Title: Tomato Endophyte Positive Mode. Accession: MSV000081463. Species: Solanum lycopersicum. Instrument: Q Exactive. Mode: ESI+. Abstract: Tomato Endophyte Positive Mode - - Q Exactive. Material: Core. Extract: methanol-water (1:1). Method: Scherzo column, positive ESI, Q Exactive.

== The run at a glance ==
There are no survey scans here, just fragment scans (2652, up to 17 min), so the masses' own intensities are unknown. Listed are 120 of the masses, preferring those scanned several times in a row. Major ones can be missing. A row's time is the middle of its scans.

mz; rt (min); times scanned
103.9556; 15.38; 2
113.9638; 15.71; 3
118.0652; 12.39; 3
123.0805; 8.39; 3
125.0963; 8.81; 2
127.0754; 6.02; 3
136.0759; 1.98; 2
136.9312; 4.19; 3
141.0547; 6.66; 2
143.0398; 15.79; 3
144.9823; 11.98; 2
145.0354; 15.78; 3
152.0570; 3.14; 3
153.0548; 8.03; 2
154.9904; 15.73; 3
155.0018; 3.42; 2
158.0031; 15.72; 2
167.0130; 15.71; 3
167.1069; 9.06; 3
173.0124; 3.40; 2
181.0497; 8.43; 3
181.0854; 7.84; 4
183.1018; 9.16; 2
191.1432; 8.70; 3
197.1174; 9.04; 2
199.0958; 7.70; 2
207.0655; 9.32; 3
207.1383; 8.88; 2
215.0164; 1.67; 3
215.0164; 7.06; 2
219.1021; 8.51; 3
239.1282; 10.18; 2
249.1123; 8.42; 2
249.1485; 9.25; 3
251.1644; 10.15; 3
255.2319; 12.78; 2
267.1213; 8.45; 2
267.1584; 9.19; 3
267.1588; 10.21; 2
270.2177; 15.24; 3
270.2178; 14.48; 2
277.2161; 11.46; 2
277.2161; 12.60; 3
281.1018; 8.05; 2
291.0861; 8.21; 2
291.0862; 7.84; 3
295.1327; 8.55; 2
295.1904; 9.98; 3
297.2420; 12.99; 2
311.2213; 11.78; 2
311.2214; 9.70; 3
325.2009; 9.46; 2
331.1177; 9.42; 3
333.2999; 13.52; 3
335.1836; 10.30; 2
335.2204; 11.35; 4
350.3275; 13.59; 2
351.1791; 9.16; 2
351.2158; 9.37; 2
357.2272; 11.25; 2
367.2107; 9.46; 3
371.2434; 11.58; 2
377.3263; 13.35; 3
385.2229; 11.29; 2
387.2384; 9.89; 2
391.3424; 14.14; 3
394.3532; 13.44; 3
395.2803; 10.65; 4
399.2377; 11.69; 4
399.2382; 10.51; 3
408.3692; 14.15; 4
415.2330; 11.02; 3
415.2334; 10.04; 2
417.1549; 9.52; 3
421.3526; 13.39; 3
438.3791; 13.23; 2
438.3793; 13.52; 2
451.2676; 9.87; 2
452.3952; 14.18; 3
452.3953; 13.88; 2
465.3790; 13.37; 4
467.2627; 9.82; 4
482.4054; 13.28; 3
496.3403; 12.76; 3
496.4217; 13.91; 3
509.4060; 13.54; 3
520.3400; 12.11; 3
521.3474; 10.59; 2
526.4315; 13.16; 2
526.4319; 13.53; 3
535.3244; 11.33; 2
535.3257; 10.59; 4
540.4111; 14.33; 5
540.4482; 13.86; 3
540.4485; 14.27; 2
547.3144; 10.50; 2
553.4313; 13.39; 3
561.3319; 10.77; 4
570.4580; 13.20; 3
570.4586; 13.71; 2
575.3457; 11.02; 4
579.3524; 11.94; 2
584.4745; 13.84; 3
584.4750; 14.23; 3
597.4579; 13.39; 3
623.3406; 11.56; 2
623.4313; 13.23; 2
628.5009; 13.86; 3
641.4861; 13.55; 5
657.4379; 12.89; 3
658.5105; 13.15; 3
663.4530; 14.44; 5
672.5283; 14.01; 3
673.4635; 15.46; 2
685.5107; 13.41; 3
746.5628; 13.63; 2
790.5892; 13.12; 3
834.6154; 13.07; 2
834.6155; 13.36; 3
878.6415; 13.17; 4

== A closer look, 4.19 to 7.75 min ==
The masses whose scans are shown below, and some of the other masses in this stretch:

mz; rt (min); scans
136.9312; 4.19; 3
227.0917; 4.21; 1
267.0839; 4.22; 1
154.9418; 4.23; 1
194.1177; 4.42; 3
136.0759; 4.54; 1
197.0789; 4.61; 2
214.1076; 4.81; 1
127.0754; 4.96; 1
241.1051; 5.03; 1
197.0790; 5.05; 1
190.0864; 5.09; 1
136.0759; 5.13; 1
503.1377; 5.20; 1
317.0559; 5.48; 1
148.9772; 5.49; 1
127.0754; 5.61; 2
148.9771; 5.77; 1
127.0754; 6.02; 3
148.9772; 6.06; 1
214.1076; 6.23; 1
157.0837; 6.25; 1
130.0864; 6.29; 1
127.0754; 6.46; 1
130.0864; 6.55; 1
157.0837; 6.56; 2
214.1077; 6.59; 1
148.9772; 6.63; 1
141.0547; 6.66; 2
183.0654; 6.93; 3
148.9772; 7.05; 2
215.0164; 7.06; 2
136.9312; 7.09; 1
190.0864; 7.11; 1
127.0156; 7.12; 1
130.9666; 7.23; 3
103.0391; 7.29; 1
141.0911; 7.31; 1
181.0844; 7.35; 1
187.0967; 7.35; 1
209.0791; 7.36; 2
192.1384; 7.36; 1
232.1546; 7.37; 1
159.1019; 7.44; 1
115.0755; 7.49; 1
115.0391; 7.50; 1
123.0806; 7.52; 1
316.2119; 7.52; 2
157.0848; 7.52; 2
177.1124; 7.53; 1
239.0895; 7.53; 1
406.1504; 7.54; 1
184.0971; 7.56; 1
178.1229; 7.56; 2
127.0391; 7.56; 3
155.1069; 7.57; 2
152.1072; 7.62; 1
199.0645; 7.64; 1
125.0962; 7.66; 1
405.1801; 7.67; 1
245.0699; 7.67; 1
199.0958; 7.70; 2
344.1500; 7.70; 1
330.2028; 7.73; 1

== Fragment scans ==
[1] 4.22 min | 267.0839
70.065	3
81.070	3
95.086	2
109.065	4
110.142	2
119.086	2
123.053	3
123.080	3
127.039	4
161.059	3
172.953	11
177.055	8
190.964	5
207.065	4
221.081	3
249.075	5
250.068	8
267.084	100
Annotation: Fragments with one fitting formula: 127.039 C6H7O3+, 95.086 C7H11+, 81.070 C6H9+, 70.065 C4H8N+. Commonly read as 70.065 (proline immonium), though other structures fit.

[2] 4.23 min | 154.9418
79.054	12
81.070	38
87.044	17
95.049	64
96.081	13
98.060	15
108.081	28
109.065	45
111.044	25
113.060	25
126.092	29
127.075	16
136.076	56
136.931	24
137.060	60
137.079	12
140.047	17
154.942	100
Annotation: Neutral losses: H2O to 136.931.

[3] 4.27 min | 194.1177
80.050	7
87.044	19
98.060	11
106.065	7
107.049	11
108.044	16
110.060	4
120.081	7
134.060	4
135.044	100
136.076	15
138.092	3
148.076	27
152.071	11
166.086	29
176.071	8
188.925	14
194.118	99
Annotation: Ion C11H16NO2+, likely [M+H]+ of C11H15NO2; structure open.
Peaks: 80.050 C5H6N+; 87.044 C4H7O2+; 98.060 C5H8NO+ (loss of C6H8O); 106.065 C7H8N+ (loss of C4H8O2); 107.049 C7H7O+ (loss of C4H9NO); 108.044 C6H6NO+ (loss of C5H10O); 110.060 C6H8NO+ (loss of C5H8O); 120.081 C8H10N+ (loss of C3H6O2); 134.060 C8H8NO+ (loss of C3H8O); 135.044 C8H7O2+ (loss of C3H9N); 136.076 C8H10NO+ (loss of C3H6O); 148.076 C9H10NO+ (loss of C2H6O); 152.071 C8H10NO2+ (loss of C3H6); 166.086 C9H12NO2+ (loss of C2H4); 194.118 C11H16NO2+ (precursor)
Chance of each structure: 5% isoproterenol, CC(C)NCC(O)c1ccc(O)c(O)c1 as [M+H-H2O]+; 5% 2-phenyl-2-(propylamino)acetic acid, CCCNC(C(=O)O)c1ccccc1 as [M+H]+; 3% 2-phenyl-2-(propan-2-ylamino)acetic acid, CC(C)NC(C(=O)O)c1ccccc1 as [M+H]+; 87% something else

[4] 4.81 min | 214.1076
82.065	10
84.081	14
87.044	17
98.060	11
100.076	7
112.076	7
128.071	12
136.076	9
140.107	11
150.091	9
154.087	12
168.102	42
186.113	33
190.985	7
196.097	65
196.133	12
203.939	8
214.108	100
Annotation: The ion is C10H16NO4+.
Peaks: 82.065 C5H8N+; 84.081 C5H10N+; 87.044 C4H7O2+; 98.060 C5H8NO+; 100.076 C5H10NO+; 112.076 C6H10NO+; 128.071 C6H10NO2+ (loss of C4H6O2); 136.076 C8H10NO+ (loss of C2H6O3); 140.107 C8H14NO+ (loss of C2H2O3); 150.091 C9H12NO+ (loss of CH2O2 + H2O); 154.087 C8H12NO2+ (loss of C2H4O2); 168.102 C9H14NO2+ (loss of CH2O2); 186.113 C9H16NO3+ (loss of CO); 196.097 C10H14NO3+ (loss of H2O); 214.108 C10H16NO4+ (precursor)

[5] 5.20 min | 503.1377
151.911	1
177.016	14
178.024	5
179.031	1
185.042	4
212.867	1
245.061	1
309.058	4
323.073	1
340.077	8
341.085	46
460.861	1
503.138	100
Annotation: Ion C19H28NaO14+, likely [M+Na]+ of C19H28O14; structure open. Likely class: Organooxygen compounds.
Peaks: 177.016 C7H6NaO4+; 178.024 C7H7NaO4+•; 185.042 C6H10NaO5+; 309.058 C12H14NaO8+; 340.077 C13H17NaO9+•; 341.085 C13H18NaO9+; 503.138 C19H28NaO14+ (precursor)
Chance of each structure for C19H28O14 [M+Na]+: 11% COc1cc(O)cc(OC2OC(CO)C(O)C(O)C2O)c1OC1OC(CO)C(O)C(O)C1O (in silico); 4% COc1c(OC2OC(CO)C(O)C(O)C2O)ccc(OC2OC(CO)C(O)C(O)C2O)c1O (in silico); 4% COc1cc(OC2OC(CO)C(O)C(O)C2O)cc(O)c1OC1OC(CO)C(O)C(O)C1O (in silico); 81% something else

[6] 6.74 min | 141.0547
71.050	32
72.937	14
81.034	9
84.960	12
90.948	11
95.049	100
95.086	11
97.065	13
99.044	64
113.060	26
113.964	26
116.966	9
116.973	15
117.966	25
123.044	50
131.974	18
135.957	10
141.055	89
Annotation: The ion is C7H9O3+.
Peaks: 71.050 C4H7O+ (loss of C3H2O2); 81.034 C5H5O+ (loss of C2H4O2); 95.049 C6H7O+ (loss of CH2O2); 97.065 C6H9O+ (loss of CO2); 99.044 C5H7O2+ (loss of C2H2O); 113.060 C6H9O2+ (loss of CO); 123.044 C7H7O2+ (loss of H2O); 141.055 C7H9O3+ (precursor)

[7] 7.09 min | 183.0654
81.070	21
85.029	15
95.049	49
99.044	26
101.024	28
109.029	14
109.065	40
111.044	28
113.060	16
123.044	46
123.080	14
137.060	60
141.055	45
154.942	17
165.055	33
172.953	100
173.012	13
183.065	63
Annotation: The ion is C9H11O4+.
Peaks: 81.070 C6H9+; 85.029 C4H5O2+ (loss of C5H6O2); 95.049 C6H7O+ (loss of C3H4O3); 99.044 C5H7O2+ (loss of C4H4O2); 101.024 C4H5O3+ (loss of C5H6O); 109.029 C6H5O2+ (loss of C3H6O2); 109.065 C7H9O+ (loss of C2H2O3); 111.044 C6H7O2+ (loss of C3H4O2); 113.060 C6H9O2+ (loss of C3H2O2); 123.044 C7H7O2+ (loss of C2H4O2); 137.060 C8H9O2+ (loss of CH2O2); 141.055 C7H9O3+ (loss of C2H2O); 165.055 C9H9O3+ (loss of H2O); 183.065 C9H11O4+ (precursor)

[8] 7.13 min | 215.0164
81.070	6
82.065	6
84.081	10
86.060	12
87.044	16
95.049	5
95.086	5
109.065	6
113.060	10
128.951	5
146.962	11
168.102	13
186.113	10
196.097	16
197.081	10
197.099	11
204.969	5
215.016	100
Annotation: Fragments with one fitting formula: 87.044 C4H7O2+.

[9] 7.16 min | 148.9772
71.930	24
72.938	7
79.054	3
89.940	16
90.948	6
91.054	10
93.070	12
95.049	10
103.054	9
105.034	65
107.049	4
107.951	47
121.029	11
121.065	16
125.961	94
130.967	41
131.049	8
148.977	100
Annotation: Reads as iron adduct ion (FeC2H7NO3+).

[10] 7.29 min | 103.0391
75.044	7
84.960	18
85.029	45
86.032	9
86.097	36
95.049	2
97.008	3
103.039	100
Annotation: Neutral losses: H2O to 85.029, CO to 75.044. Fragments with one fitting formula: 85.029 C4H5O2+, 75.044 C3H7O2+.

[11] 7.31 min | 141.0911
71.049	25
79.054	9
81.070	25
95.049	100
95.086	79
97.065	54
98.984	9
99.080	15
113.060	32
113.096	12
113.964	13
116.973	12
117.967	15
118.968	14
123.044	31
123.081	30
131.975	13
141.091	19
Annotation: The ion is C8H13O2+. This scan alone may not settle the call.
Peaks: 71.049 C4H7O+ (loss of C4H6O); 79.054 C6H7+ (loss of C2H6O2); 81.070 C6H9+ (loss of C2H4O2); 95.049 C6H7O+ (loss of C2H6O); 95.086 C7H11+ (loss of CH2O2); 97.065 C6H9O+ (loss of C2H4O); 99.080 C6H11O+ (loss of C2H2O); 113.060 C6H9O2+ (loss of C2H4); 113.096 C7H13O+ (loss of CO); 123.081 C8H11O+ (loss of H2O); 141.091 C8H13O2+ (precursor)

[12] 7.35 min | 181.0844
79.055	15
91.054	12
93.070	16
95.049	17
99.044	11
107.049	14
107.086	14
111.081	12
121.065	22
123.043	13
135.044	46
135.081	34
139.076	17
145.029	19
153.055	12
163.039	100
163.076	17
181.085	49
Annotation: Tentative composition C8H14NaO3+. This spectrum alone may not be enough to confirm it.

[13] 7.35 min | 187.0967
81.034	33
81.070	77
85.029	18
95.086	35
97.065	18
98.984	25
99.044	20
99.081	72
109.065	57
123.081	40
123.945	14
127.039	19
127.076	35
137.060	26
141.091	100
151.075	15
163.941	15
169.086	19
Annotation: Ion C9H15O4+, likely [M+H]+ of C9H14O4; structure open.
Peaks: 81.034 C5H5O+; 81.070 C6H9+; 85.029 C4H5O2+; 95.086 C7H11+ (loss of C2H4O4); 97.065 C6H9O+ (loss of C3H6O3); 99.044 C5H7O2+ (loss of C4H8O2); 99.081 C6H11O+ (loss of C3H4O3); 109.065 C7H9O+ (loss of C2H6O3); 123.081 C8H11O+ (loss of CH2O2 + H2O); 127.039 C6H7O3+ (loss of C3H8O); 127.076 C7H11O2+ (loss of C2H4O2); 137.060 C8H9O2+; 141.091 C8H13O2+ (loss of CH2O2); 151.075 C9H11O2+ (loss of 2 H2O); 169.086 C9H13O3+ (loss of H2O)

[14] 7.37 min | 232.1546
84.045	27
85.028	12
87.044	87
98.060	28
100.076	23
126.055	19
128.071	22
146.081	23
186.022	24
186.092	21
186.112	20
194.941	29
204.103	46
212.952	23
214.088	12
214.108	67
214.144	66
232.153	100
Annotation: The ion is C11H22NO4+.
Peaks: 84.045 C4H6NO+; 85.028 C4H5O2+; 87.044 C4H7O2+; 98.060 C5H8NO+; 100.076 C5H10NO+; 126.055 C6H8NO2+; 128.071 C6H10NO2+; 146.081 C6H12NO3+ (loss of C5H10O); 186.112 C9H16NO3+ (loss of C2H6O); 214.144 C11H20NO3+ (loss of H2O); 232.153 C11H22NO4+ (precursor)

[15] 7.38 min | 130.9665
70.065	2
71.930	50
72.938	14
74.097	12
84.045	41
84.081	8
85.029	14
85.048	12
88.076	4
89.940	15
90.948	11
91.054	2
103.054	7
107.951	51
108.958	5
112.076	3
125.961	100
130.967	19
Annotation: Reads as inorganic or metal-containing ion.

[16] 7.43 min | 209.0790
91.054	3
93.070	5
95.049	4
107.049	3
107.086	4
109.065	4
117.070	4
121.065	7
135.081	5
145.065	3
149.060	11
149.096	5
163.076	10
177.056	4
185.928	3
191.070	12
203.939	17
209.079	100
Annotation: Elutes with scan 13, and together they fit one molecule, C9H14O4, as [M+H]+ there and [M+Na]+ here. That would make the ion C9H14NaO4+.

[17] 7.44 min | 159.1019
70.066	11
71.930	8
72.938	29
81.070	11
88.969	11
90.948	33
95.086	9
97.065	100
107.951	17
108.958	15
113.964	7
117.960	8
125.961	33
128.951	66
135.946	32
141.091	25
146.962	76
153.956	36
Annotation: Neutral losses: H2O to 141.091. Fragments with one fitting formula: 141.091 C8H13O2+, 97.065 C6H9O+, 95.086 C7H11+, 81.070 C6H9+.

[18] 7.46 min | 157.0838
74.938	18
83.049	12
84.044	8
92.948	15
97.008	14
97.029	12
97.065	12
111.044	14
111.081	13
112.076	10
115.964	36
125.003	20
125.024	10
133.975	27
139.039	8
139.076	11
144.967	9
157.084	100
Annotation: Fragments with one fitting formula: 111.044 C6H7O2+, 97.029 C5H5O2+, 84.044 C4H6NO+, 83.049 C5H7O+. Commonly read as 84.044 (glutamate or glutamine fragment), though other structures fit.

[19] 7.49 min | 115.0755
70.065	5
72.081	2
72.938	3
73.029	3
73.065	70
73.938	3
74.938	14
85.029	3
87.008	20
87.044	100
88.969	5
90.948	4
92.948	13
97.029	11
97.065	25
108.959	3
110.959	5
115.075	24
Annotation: Ion C6H11O2+, likely [M+H]+ of C6H10O2; structure open.
Peaks: 73.065 C4H9O+ (loss of C2H2O); 87.044 C4H7O2+ (loss of C2H4); 97.065 C6H9O+ (loss of H2O); 115.075 C6H11O2+ (precursor)
Chance of each structure for C6H10O2 [M+H]+: 31% Ethyl crotonate, CC=CC(=O)OCC; 3% Ethyl methacrylate, C=C(C)C(=O)OCC; 66% something else

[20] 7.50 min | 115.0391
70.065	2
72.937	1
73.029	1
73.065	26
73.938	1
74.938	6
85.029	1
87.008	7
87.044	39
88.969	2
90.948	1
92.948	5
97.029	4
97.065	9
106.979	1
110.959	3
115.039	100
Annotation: Ion C5H7O3+, likely [M+H]+ of C5H6O3; structure open. This scan alone may not settle the call.
Peaks: 87.008 C3H3O3+ (loss of C2H4); 87.044 C4H7O2+ (loss of CO); 97.029 C5H5O2+ (loss of H2O); 115.039 C5H7O3+ (precursor)
Chance of each structure for C5H6O3 [M+H]+: 8% 4-hydroxy-2,3-dihydropyran-6-one, O=C1C=C(O)CCO1; 4% 2,3-dihydro-1,4-dioxepin-5-one, O=C1C=COCCO1; 4% CC1=C(O)C(=O)CO1; 84% something else

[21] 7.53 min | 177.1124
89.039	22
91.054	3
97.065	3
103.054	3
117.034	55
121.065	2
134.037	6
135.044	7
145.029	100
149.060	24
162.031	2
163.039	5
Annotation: Ion C8H17O4+, likely [M+H]+ of C8H16O4; structure open. Much of the strong signal is not assigned to this ion.

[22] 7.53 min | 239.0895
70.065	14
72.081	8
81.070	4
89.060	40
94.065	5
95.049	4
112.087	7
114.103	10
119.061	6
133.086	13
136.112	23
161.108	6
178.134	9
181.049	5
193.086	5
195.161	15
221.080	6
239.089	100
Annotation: Neutral losses: H2O to 221.080. Fragments with one fitting formula: 133.086 C6H13O3+, 119.061 C7H7N2+, 114.103 C5H12N3+, 112.087 C5H10N3+, 95.049 C6H7O+, 94.065 C6H8N+, 89.060 C4H9O2+, 81.070 C6H9+, 72.081 C4H10N+, 70.065 C4H8N+. Commonly read as 133.086 (polyethylene glycol unit), 89.060 (polyethylene glycol unit), 70.065 (proline immonium), though other structures fit.

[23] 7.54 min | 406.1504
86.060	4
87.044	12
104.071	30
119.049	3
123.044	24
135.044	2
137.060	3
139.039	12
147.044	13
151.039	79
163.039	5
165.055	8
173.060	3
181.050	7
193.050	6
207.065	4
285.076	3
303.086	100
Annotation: Ion C20H24NO8+, likely [M+H]+ of C20H23NO8; structure open. Likely class: Flavonoids.
Peaks: 86.060 C4H8NO+; 87.044 C4H7O2+; 104.071 C4H10NO2+; 123.044 C7H7O2+; 139.039 C7H7O3+; 147.044 C9H7O2+; 151.039 C8H7O3+; 163.039 C9H7O3+; 165.055 C9H9O3+; 181.050 C9H9O4+; 193.050 C10H9O4+; 303.086 C16H15O6+
Chance of each structure for C20H23NO8 [M+H]+: 20% O=C(O)CCCNCc1c(O)cc(O)c2c1OC(c1ccc(O)c(O)c1)C(O)C2 (in silico); 80% something else

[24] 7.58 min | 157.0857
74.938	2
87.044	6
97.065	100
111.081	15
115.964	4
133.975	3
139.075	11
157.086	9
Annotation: The ion is C8H13O3+.
Peaks: 87.044 C4H7O2+ (loss of C4H6O); 97.065 C6H9O+ (loss of C2H4O2); 111.081 C7H11O+ (loss of CH2O2); 139.075 C8H11O2+ (loss of H2O); 157.086 C8H13O3+ (precursor)

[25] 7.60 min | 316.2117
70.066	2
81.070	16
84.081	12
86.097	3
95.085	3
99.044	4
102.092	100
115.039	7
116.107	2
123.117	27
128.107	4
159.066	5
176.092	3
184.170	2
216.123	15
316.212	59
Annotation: Tentatively COC(=O)CCC(=O)OCCN1C(C)(C)CC(O)CC1(C)C or a related isomer (C16H29NO5, [M+H]+).
Peaks: 81.070 C6H9+; 84.081 C5H10N+; 99.044 C5H7O2+; 102.092 C5H12NO+; 115.039 C5H7O3+; 123.117 C9H15+; 128.107 C7H14NO+; 159.066 C7H11O4+; 216.123 C10H18NO4+; 316.212 C16H30NO5+ (precursor)
Chance of each structure for C16H29NO5 [M+H]+: 32% COC(=O)CCC(=O)OCCN1C(C)(C)CC(O)CC1(C)C; 6% C=C(CC(=O)OC)OOCCN1C(C)(C)CC(O)CC1(C)C; 5% COC(=O)CCC(=O)OCCN1C(C)(C)CCC(O)C1(C)C; 3% COC(=O)CCC(=O)OC1CC(C)(C)N(CCO)C(C)(C)C1 (in silico); 54% something else

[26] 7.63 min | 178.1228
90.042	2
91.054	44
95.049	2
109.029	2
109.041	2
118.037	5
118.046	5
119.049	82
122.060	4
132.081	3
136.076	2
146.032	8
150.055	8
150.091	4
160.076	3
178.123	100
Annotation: The ion is C11H16NO+.
Peaks: 91.054 C7H7+ (loss of C4H9NO); 119.049 C8H7O+ (loss of C3H9N); 122.060 C7H8NO+ (loss of C4H8); 150.091 C9H12NO+ (loss of C2H4); 178.123 C11H16NO+ (precursor)

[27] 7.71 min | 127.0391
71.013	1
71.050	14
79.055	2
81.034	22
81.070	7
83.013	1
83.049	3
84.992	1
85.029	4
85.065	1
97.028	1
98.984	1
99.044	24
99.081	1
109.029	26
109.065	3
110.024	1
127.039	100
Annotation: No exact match. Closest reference: 3,4-dihydroxyphenylglycol, OCC(O)c1ccc(O)c(O)c1 ([M+H-H2O]+ 153.0546), shifted by -26.0157 (-C2H2). Ion formula C6H7O3+. The scaffold is a hypothesis.
Peaks: 71.050 C4H7O+ (loss of C2O2); 81.034 C5H5O+ (loss of CH2O2); 83.013 C4H3O2+ (loss of C2H4O); 83.049 C5H7O+ (loss of CO2); 85.029 C4H5O2+ (loss of C2H2O); 97.028 C5H5O2+ (loss of CH2O); 99.044 C5H7O2+ (loss of CO); 109.029 C6H5O2+ (loss of H2O); 127.039 C6H7O3+ (precursor)

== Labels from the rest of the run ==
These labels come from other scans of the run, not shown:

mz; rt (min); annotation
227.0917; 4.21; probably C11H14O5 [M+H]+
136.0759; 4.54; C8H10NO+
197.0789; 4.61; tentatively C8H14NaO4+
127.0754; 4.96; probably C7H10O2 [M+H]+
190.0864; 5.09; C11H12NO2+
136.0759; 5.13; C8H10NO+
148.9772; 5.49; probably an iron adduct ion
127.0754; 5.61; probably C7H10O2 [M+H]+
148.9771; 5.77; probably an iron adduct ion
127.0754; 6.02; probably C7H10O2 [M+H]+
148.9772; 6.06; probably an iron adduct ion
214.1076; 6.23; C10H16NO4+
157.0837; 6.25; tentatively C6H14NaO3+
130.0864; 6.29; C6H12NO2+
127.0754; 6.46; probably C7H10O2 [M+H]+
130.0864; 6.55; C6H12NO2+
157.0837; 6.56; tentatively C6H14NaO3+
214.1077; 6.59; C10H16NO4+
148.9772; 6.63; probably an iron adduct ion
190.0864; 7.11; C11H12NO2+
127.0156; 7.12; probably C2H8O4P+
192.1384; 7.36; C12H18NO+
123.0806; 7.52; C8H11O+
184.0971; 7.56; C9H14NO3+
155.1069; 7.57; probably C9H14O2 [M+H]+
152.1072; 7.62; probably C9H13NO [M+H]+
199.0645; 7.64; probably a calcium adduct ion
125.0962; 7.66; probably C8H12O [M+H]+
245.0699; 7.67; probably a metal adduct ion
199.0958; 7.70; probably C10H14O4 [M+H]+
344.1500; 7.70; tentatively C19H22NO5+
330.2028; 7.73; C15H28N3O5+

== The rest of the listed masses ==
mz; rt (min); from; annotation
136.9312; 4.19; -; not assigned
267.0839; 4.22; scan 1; not assigned
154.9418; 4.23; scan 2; not assigned
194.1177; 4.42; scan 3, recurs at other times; probably C11H15NO2 [M+H]+ (perhaps background, or a peak's tail)
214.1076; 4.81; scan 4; C10H16NO4+
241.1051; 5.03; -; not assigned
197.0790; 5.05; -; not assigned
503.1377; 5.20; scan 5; probably C19H28O14 [M+Na]+
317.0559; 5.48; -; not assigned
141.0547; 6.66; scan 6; C7H9O3+
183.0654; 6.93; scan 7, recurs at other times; C9H11O4+ (perhaps background, or a peak's tail)
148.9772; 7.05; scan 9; probably an iron adduct ion
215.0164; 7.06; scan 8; not assigned
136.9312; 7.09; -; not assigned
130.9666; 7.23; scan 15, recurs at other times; probably an inorganic or metal-containing ion (perhaps background, or a peak's tail)
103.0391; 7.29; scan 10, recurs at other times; not assigned (perhaps background, or a peak's tail)
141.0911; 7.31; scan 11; probably C8H13O2+
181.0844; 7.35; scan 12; tentatively C8H14NaO3+
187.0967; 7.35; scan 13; probably C9H14O4 [M+H]+
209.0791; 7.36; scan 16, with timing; probably [M+Na]+ of the molecule that gives 187.0967 (C9H14O4)
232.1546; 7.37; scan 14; C11H22NO4+
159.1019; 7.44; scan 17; not assigned
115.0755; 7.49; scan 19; probably C6H10O2 [M+H]+
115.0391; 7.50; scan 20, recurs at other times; probably C5H6O3 [M+H]+ (perhaps background, or a peak's tail)
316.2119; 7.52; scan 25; tentatively COC(=O)CCC(=O)OCCN1C(C)(C)CC(O)CC1(C)C or an isomer, C16H29NO5 [M+H]+, usually a lab contaminant
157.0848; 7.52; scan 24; C8H13O3+
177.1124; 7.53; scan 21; probably C8H16O4 [M+H]+ (the spectrum may be mixed)
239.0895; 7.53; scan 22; not assigned
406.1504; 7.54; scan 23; probably C20H23NO8 [M+H]+
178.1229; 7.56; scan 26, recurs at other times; C11H16NO+ (perhaps background, or a peak's tail)
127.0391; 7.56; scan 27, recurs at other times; C6H7O3+ (perhaps background, or a peak's tail)
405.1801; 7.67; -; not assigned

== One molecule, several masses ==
- At 7.35 min, 2 masses probably come from one molecule, C9H14O4: 187.0967 [M+H]+ and 209.0791 [M+Na]+.